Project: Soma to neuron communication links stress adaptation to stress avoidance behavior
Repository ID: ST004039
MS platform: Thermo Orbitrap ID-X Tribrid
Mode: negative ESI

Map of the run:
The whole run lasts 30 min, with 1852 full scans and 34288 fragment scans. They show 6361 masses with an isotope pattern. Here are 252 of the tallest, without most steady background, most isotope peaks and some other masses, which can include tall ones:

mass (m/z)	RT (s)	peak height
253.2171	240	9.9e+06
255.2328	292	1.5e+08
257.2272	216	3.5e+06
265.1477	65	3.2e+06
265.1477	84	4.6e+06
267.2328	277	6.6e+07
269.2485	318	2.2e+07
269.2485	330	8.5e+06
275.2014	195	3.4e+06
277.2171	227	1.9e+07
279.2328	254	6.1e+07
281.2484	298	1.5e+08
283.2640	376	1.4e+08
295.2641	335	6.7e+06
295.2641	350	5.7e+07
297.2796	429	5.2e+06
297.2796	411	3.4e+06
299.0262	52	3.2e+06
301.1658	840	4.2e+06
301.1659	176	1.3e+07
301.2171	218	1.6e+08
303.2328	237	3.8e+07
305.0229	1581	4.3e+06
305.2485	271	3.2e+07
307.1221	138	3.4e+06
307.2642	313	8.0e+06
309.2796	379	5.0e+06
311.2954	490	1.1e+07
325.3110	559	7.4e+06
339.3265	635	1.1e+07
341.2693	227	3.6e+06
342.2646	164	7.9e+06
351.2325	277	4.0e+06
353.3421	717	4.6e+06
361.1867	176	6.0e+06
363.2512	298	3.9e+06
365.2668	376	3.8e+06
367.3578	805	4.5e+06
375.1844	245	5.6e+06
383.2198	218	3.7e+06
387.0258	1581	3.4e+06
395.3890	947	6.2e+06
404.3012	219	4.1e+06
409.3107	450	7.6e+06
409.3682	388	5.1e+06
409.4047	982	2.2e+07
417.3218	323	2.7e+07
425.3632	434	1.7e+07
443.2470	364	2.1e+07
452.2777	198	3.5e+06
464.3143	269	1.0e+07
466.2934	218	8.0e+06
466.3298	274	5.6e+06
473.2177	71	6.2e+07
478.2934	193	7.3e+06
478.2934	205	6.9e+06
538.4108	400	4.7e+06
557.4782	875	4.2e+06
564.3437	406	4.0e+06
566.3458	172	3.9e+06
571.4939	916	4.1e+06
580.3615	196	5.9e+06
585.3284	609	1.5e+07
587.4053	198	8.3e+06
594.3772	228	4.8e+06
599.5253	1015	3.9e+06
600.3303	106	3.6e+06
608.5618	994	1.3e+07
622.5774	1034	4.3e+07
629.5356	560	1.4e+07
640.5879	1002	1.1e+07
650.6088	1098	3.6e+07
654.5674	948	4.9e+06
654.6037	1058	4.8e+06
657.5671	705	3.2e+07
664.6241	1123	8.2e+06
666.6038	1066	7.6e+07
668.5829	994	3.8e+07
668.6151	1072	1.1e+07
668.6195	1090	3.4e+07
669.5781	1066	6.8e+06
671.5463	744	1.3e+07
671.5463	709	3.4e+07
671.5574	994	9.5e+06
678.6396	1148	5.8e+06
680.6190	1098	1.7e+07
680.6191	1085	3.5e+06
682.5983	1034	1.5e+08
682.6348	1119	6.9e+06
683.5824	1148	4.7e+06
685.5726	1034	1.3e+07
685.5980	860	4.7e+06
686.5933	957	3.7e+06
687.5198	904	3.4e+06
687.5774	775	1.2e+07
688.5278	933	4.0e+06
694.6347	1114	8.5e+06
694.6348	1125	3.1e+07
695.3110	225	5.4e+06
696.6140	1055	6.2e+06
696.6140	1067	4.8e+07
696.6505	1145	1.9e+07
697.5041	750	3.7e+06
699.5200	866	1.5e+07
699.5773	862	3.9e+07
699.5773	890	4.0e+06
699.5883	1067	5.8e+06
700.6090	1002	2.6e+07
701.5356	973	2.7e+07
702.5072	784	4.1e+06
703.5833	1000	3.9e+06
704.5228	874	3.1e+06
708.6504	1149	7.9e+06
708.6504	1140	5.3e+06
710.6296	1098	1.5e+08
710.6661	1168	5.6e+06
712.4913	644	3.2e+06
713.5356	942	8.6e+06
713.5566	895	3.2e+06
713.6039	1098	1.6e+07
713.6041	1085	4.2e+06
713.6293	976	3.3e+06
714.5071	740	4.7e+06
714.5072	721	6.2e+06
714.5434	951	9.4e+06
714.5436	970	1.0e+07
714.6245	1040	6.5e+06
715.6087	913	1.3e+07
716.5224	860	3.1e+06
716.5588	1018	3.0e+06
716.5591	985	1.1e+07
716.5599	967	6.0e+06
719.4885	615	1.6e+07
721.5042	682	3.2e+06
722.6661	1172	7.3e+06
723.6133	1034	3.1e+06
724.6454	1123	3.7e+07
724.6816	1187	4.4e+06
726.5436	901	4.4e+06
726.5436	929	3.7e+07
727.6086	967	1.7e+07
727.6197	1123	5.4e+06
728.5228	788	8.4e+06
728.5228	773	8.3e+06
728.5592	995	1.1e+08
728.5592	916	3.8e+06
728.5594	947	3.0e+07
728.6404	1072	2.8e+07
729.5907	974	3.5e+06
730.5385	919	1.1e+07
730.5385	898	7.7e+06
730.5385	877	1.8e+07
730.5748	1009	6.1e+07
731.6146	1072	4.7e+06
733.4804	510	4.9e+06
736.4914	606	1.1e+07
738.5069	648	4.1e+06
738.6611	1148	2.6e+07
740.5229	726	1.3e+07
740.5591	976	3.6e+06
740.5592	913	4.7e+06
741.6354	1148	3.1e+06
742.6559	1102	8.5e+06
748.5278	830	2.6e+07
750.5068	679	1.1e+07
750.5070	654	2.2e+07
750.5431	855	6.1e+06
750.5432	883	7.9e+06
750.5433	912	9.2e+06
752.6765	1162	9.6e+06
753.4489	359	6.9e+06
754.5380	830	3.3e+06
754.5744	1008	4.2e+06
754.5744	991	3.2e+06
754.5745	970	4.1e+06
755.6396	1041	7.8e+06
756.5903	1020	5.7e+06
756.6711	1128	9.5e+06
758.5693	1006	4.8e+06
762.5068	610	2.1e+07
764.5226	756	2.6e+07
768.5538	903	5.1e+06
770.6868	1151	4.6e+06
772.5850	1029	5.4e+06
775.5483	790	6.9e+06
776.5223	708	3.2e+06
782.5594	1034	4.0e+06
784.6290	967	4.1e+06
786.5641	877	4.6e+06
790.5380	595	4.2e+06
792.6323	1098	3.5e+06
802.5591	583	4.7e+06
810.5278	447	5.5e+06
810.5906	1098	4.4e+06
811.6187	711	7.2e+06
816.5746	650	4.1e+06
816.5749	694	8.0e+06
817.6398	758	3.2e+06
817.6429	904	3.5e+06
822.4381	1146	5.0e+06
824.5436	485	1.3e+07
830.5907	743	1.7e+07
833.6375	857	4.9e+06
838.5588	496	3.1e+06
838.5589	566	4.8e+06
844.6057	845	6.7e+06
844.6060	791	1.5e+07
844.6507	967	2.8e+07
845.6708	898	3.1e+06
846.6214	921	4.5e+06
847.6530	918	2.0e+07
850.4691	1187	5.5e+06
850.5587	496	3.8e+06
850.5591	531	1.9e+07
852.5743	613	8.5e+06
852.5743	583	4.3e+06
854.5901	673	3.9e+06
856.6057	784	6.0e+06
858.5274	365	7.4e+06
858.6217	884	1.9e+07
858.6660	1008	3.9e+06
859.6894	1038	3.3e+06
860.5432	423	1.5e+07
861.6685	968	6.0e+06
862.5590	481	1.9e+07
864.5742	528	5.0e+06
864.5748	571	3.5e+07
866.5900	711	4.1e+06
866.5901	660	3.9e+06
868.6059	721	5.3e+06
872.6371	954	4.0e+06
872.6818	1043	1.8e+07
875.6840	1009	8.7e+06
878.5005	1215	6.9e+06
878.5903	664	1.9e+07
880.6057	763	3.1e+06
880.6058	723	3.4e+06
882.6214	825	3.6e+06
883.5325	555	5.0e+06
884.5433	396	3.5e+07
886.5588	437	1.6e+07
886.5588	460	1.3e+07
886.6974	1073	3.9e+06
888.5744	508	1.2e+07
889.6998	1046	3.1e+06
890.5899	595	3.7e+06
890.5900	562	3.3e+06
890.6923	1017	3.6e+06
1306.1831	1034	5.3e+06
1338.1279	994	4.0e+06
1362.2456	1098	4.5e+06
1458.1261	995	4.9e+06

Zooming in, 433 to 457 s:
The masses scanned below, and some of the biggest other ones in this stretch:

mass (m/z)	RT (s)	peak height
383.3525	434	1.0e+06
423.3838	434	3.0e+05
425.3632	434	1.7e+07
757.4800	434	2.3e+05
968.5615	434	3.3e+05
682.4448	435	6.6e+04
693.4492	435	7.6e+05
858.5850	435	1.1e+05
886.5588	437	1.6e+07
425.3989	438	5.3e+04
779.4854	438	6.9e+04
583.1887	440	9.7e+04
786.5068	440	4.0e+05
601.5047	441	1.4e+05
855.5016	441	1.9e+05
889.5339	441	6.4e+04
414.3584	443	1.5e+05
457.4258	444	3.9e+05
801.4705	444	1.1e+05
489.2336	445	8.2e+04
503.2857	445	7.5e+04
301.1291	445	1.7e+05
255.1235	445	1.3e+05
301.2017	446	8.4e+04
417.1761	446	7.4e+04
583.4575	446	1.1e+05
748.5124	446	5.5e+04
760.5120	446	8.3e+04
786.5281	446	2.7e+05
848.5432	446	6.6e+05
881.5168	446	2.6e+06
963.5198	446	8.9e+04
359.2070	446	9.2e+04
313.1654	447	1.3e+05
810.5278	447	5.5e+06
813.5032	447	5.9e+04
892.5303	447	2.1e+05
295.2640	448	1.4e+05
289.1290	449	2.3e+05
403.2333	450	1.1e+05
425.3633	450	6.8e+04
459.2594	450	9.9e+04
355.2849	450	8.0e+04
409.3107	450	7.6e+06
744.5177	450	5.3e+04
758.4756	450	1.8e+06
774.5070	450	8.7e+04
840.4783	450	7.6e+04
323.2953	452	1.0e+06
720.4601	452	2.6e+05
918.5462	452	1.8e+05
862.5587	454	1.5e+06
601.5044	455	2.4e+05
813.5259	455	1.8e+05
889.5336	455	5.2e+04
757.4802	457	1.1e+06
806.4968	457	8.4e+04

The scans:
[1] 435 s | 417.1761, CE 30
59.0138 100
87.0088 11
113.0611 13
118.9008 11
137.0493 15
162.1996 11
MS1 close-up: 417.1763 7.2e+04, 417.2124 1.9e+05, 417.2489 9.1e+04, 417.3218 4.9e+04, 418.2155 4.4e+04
The ion is C19H29O10-.
Annotated peaks: 113.0611 = C6H9O2- | 87.0088 = C3H3O3- | 59.0138 = C2H3O2-

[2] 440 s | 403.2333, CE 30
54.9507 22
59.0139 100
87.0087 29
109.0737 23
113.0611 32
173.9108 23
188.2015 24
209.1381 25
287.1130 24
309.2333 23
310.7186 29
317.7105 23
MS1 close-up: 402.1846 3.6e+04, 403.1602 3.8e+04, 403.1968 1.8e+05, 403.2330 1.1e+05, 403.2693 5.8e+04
Tentative composition C20H35O8-. The spectrum may be mixed.

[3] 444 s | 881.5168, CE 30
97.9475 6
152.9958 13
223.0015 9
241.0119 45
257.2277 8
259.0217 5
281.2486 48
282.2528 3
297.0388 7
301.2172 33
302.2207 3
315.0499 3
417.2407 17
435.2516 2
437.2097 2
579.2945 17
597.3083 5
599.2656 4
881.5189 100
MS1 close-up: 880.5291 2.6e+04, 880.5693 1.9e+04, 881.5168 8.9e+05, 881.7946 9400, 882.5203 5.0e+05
PI 18:1_20:5, C47H79O13P, [M-H]-; phosphatidylinositol by its class-specific fragments.
Annotated peaks: 881.5189 = C47H78O13P- (precursor) | 579.2945 = C27H48O11P- | 417.2407 = C21H38O6P- | 301.2172 = C20H29O2- | 297.0388 = C9H14O9P- | 281.2486 = C18H33O2- | 259.0217 = C6H12O9P- | 257.2277 = C19H29- | 241.0119 = C6H10O8P- | 223.0015 = C6H8O7P- | 152.9958 = C3H6O5P-

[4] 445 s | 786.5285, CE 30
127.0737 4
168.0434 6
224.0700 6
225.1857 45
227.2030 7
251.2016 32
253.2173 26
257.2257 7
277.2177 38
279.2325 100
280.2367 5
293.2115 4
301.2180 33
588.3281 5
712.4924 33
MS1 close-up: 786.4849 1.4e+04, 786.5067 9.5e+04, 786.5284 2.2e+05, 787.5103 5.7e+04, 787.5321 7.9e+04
phosphatidylcholine; PC 32:3; C40H74NO8P; [M+CH3COO]-.
Annotated peaks: 712.4924 = C39H71NO8P- (C3H6O2 lost) | 301.2180 = C20H29O2- | 293.2115 = C18H29O3- | 279.2325 = C18H31O2- | 277.2177 = C18H29O2- | 253.2173 = C16H29O2- | 251.2016 = C16H27O2- | 225.1857 = C14H25O2- | 224.0700 = C7H15NO5P- | 168.0434 = C4H11NO4P-

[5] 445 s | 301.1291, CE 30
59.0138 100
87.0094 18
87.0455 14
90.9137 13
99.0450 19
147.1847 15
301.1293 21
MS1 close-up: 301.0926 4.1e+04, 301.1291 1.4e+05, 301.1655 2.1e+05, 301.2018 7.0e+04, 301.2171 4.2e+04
Tentative composition C14H21O7-. The spectrum may be mixed.
Annotated peaks: 301.1293 = C14H21O7- (precursor) | 99.0450 = C5H7O2- | 87.0455 = C4H7O2- | 87.0094 = C3H3O3- | 59.0138 = C2H3O2-

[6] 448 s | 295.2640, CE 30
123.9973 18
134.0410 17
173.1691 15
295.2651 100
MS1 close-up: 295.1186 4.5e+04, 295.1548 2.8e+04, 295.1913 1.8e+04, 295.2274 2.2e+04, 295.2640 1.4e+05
Tentative composition C19H35O2-. A better scan would help confirm this.

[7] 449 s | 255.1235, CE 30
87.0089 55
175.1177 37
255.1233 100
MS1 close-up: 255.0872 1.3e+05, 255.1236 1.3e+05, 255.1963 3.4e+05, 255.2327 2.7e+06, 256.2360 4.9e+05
The ion is C13H19O5-. A better scan would help confirm this. The spectrum may be mixed.
Annotated peaks: 255.1233 = C13H19O5- (precursor) | 87.0089 = C3H3O3-

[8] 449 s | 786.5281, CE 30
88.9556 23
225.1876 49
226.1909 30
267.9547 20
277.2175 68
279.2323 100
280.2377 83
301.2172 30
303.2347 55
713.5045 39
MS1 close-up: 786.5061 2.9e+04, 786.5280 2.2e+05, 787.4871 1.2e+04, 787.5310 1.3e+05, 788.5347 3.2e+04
Tentative composition C42H77NO10P-. A better scan would help confirm this.

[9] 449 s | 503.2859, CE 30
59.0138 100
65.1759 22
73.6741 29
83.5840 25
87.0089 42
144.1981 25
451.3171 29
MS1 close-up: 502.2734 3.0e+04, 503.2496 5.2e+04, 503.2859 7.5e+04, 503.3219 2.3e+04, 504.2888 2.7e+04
Tentative composition C25H43O10-. Another ion of the same compound would help confirm this. The spectrum may be mixed.
Annotated peaks: 87.0089 = C3H3O3- | 59.0138 = C2H3O2-

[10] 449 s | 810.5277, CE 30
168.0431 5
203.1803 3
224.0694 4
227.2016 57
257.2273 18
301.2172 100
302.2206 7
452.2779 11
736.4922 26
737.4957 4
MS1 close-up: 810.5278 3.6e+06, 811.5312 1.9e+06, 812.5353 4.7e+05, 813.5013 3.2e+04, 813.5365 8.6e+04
PC 14:0_20:5, C42H74NO8P, [M+CH3COO]-; phosphatidylcholine by its class-specific fragments. Chain lengths come from the fragments; sn-positions and double-bond positions are open.
Annotated peaks: 736.4922 = C41H71NO8P- (C3H6O2 lost) | 452.2779 = C21H43NO7P- | 301.2172 = C20H29O2- | 257.2273 = C19H29- | 227.2016 = C14H27O2- | 224.0694 = C7H15NO5P- | 168.0431 = C4H11NO4P-

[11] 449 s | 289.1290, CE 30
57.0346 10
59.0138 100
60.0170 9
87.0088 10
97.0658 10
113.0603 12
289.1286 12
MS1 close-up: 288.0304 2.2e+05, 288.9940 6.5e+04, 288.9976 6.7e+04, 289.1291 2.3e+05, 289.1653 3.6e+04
Tentative composition C13H21O7-. The spectrum may be mixed.
Annotated peaks: 289.1286 = C13H21O7- (precursor) | 113.0603 = C6H9O2- | 97.0658 = C6H9O- | 87.0088 = C3H3O3- | 59.0138 = C2H3O2- | 57.0346 = C3H5O-

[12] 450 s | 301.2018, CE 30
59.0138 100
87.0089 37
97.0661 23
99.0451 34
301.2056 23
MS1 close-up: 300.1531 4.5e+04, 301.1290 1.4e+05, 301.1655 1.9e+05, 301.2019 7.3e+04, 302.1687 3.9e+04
The ion is C16H29O5-.
Annotated peaks: 99.0451 = C5H7O2- | 97.0661 = C6H9O- | 87.0089 = C3H3O3- | 59.0138 = C2H3O2-

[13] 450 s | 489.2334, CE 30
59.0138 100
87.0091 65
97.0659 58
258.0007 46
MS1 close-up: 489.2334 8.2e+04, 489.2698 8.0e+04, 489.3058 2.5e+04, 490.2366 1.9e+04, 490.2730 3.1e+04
Tentative composition C23H37O11-. Another ion of the same compound would help confirm this. The spectrum may be mixed.
Annotated peaks: 258.0007 = C9H6O9-• | 97.0659 = C6H9O- | 87.0091 = C3H3O3- | 59.0138 = C2H3O2-

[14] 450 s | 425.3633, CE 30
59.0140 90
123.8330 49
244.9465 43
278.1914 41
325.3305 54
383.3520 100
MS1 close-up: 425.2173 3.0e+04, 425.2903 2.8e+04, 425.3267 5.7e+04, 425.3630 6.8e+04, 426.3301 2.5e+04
Tentative composition C26H49O4-. The spectrum may be mixed.
Candidates for C26H50O4 [M-H]-, with the chance of each: 2-(acetyloxy)tetracosanoic acid, CCCCCCCCCCCCCCCCCCCCCCC(OC(C)=O)C(=O)O: 0.16 | 2-acetyloxy-22-methyltricosanoic acid, CC(=O)OC(CCCCCCCCCCCCCCCCCCCC(C)C)C(=O)O: 0.06 | something else: 0.78
Annotated peaks: 383.3520 = C24H47O3- (C2H2O lost) | 59.0140 = C2H3O2-

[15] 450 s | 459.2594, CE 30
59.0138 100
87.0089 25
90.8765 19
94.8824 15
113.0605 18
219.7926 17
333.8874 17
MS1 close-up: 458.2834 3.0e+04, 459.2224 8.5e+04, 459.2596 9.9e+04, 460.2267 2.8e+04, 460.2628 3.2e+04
Tentative composition C23H39O9-. The spectrum may be mixed.
Annotated peaks: 113.0605 = C6H9O2- | 87.0089 = C3H3O3- | 59.0138 = C2H3O2-

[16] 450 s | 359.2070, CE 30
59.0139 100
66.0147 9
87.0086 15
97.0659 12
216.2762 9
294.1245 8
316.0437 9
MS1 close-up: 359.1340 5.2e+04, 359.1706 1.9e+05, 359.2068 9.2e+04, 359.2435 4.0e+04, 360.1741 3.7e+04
The ion is C18H31O7-.
Annotated peaks: 97.0659 = C6H9O- | 87.0086 = C3H3O3- | 59.0139 = C2H3O2-

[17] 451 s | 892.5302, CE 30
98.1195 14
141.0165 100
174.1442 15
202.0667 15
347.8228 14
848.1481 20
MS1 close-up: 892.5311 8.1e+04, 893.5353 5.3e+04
Tentative composition C46H80NNaO12P-. Another ion of the same compound would help confirm this.
Annotated peaks: 202.0667 = C15H8N- | 141.0165 = C4H6NaO4-

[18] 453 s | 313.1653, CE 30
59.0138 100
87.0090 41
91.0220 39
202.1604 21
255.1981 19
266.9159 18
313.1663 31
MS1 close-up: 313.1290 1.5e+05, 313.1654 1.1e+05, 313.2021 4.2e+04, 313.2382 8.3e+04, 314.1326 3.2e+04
Tentative composition C16H25O6-. A better scan would help confirm this. The spectrum may be mixed.
Annotated peaks: 313.1663 = C16H25O6- (precursor) | 87.0090 = C3H3O3- | 59.0138 = C2H3O2-

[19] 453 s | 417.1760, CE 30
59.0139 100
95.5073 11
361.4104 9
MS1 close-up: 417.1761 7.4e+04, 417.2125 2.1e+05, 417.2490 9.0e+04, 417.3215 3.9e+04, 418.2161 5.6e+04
The ion is C19H29O10-. A better scan would help confirm this. The spectrum may be mixed.
Annotated peaks: 59.0139 = C2H3O2-

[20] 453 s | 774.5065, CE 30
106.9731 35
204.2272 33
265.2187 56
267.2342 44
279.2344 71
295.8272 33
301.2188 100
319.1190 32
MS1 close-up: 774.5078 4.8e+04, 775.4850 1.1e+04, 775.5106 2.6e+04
Tentative composition C44H73NO8P-.

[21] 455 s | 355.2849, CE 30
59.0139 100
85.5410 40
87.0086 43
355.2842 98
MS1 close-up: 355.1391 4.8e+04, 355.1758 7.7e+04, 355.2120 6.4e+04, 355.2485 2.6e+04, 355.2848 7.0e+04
The ion is C21H39O4-. The spectrum may be mixed.
Annotated peaks: 355.2842 = C21H39O4- (precursor) | 87.0086 = C3H3O3- | 59.0139 = C2H3O2-

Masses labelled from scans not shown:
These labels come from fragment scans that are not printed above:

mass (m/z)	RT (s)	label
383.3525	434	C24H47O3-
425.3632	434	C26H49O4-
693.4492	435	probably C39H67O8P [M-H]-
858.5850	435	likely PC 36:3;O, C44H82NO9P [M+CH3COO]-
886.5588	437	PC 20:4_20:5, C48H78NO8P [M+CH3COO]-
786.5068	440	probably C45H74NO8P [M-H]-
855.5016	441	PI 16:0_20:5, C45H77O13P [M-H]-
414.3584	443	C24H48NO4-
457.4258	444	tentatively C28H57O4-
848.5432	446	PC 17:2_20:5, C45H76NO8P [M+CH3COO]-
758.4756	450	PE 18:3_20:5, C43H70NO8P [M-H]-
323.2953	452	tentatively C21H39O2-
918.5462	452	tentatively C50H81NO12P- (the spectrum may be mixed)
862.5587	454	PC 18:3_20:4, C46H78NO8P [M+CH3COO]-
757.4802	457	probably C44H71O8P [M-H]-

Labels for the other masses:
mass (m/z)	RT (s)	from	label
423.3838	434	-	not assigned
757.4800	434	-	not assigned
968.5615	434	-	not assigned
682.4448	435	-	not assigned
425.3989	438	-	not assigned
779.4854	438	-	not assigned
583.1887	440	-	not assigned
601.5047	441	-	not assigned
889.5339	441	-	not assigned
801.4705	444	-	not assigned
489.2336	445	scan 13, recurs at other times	tentatively C23H37O11- (the spectrum may be mixed) (perhaps background, or a peak's tail)
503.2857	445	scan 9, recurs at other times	tentatively C25H43O10- (the spectrum may be mixed) (perhaps background, or a peak's tail)
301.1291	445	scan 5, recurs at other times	tentatively C14H21O7- (the spectrum may be mixed) (perhaps background, or a peak's tail)
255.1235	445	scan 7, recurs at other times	probably C13H19O5- (the spectrum may be mixed) (perhaps background, or a peak's tail)
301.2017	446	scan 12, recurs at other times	C16H29O5- (perhaps background, or a peak's tail)
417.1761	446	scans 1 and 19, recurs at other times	C19H29O10- (perhaps background, or a peak's tail)
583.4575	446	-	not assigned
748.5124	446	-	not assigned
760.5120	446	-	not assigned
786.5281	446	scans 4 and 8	PC 32:3, C40H74NO8P [M+CH3COO]-
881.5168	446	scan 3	PI 18:1_20:5, C47H79O13P [M-H]-
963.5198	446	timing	probably [M-H+CH3COONa]- of the molecule that gives 881.5168 (PI 18:1_20:5)
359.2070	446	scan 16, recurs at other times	C18H31O7- (perhaps background, or a peak's tail)
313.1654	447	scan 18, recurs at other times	tentatively C16H25O6- (the spectrum may be mixed) (perhaps background, or a peak's tail)
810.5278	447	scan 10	PC 14:0_20:5, C42H74NO8P [M+CH3COO]-
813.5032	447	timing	probably [M+NO3]- of the molecule that gives 810.5278 (PC 14:0_20:5)
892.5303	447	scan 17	tentatively C46H80NNaO12P-
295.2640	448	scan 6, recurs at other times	tentatively C19H35O2- (perhaps background, or a peak's tail)
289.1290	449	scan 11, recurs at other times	tentatively C13H21O7- (the spectrum may be mixed) (perhaps background, or a peak's tail)
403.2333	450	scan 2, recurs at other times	tentatively C20H35O8- (the spectrum may be mixed) (perhaps background, or a peak's tail)
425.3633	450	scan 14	tentatively C26H49O4- (the spectrum may be mixed)
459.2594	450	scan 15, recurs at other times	tentatively C23H39O9- (the spectrum may be mixed) (perhaps background, or a peak's tail)
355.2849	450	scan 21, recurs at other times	C21H39O4- (the spectrum may be mixed) (perhaps background, or a peak's tail)
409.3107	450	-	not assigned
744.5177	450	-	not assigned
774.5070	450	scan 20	tentatively C44H73NO8P-
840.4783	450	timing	probably [M-H+CH3COONa]- of the molecule that gives 758.4756 (PE 18:3_20:5)
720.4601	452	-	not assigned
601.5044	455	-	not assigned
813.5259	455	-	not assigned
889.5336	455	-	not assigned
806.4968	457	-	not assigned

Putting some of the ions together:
- At 446 s, 2 masses probably come from one molecule, PI 18:1_20:5 (C47H79O13P): 881.5168 [M-H]- and 963.5198 [M-H+CH3COONa]-.
- At 447 s, 2 masses probably come from one molecule, PC 14:0_20:5 (C42H74NO8P): 810.5278 [M+CH3COO]- and 813.5032 [M+NO3]-.
- At 450 s, 2 masses probably come from one molecule, PE 18:3_20:5 (C43H70NO8P): 758.4756 [M-H]- and 840.4783 [M-H+CH3COONa]-.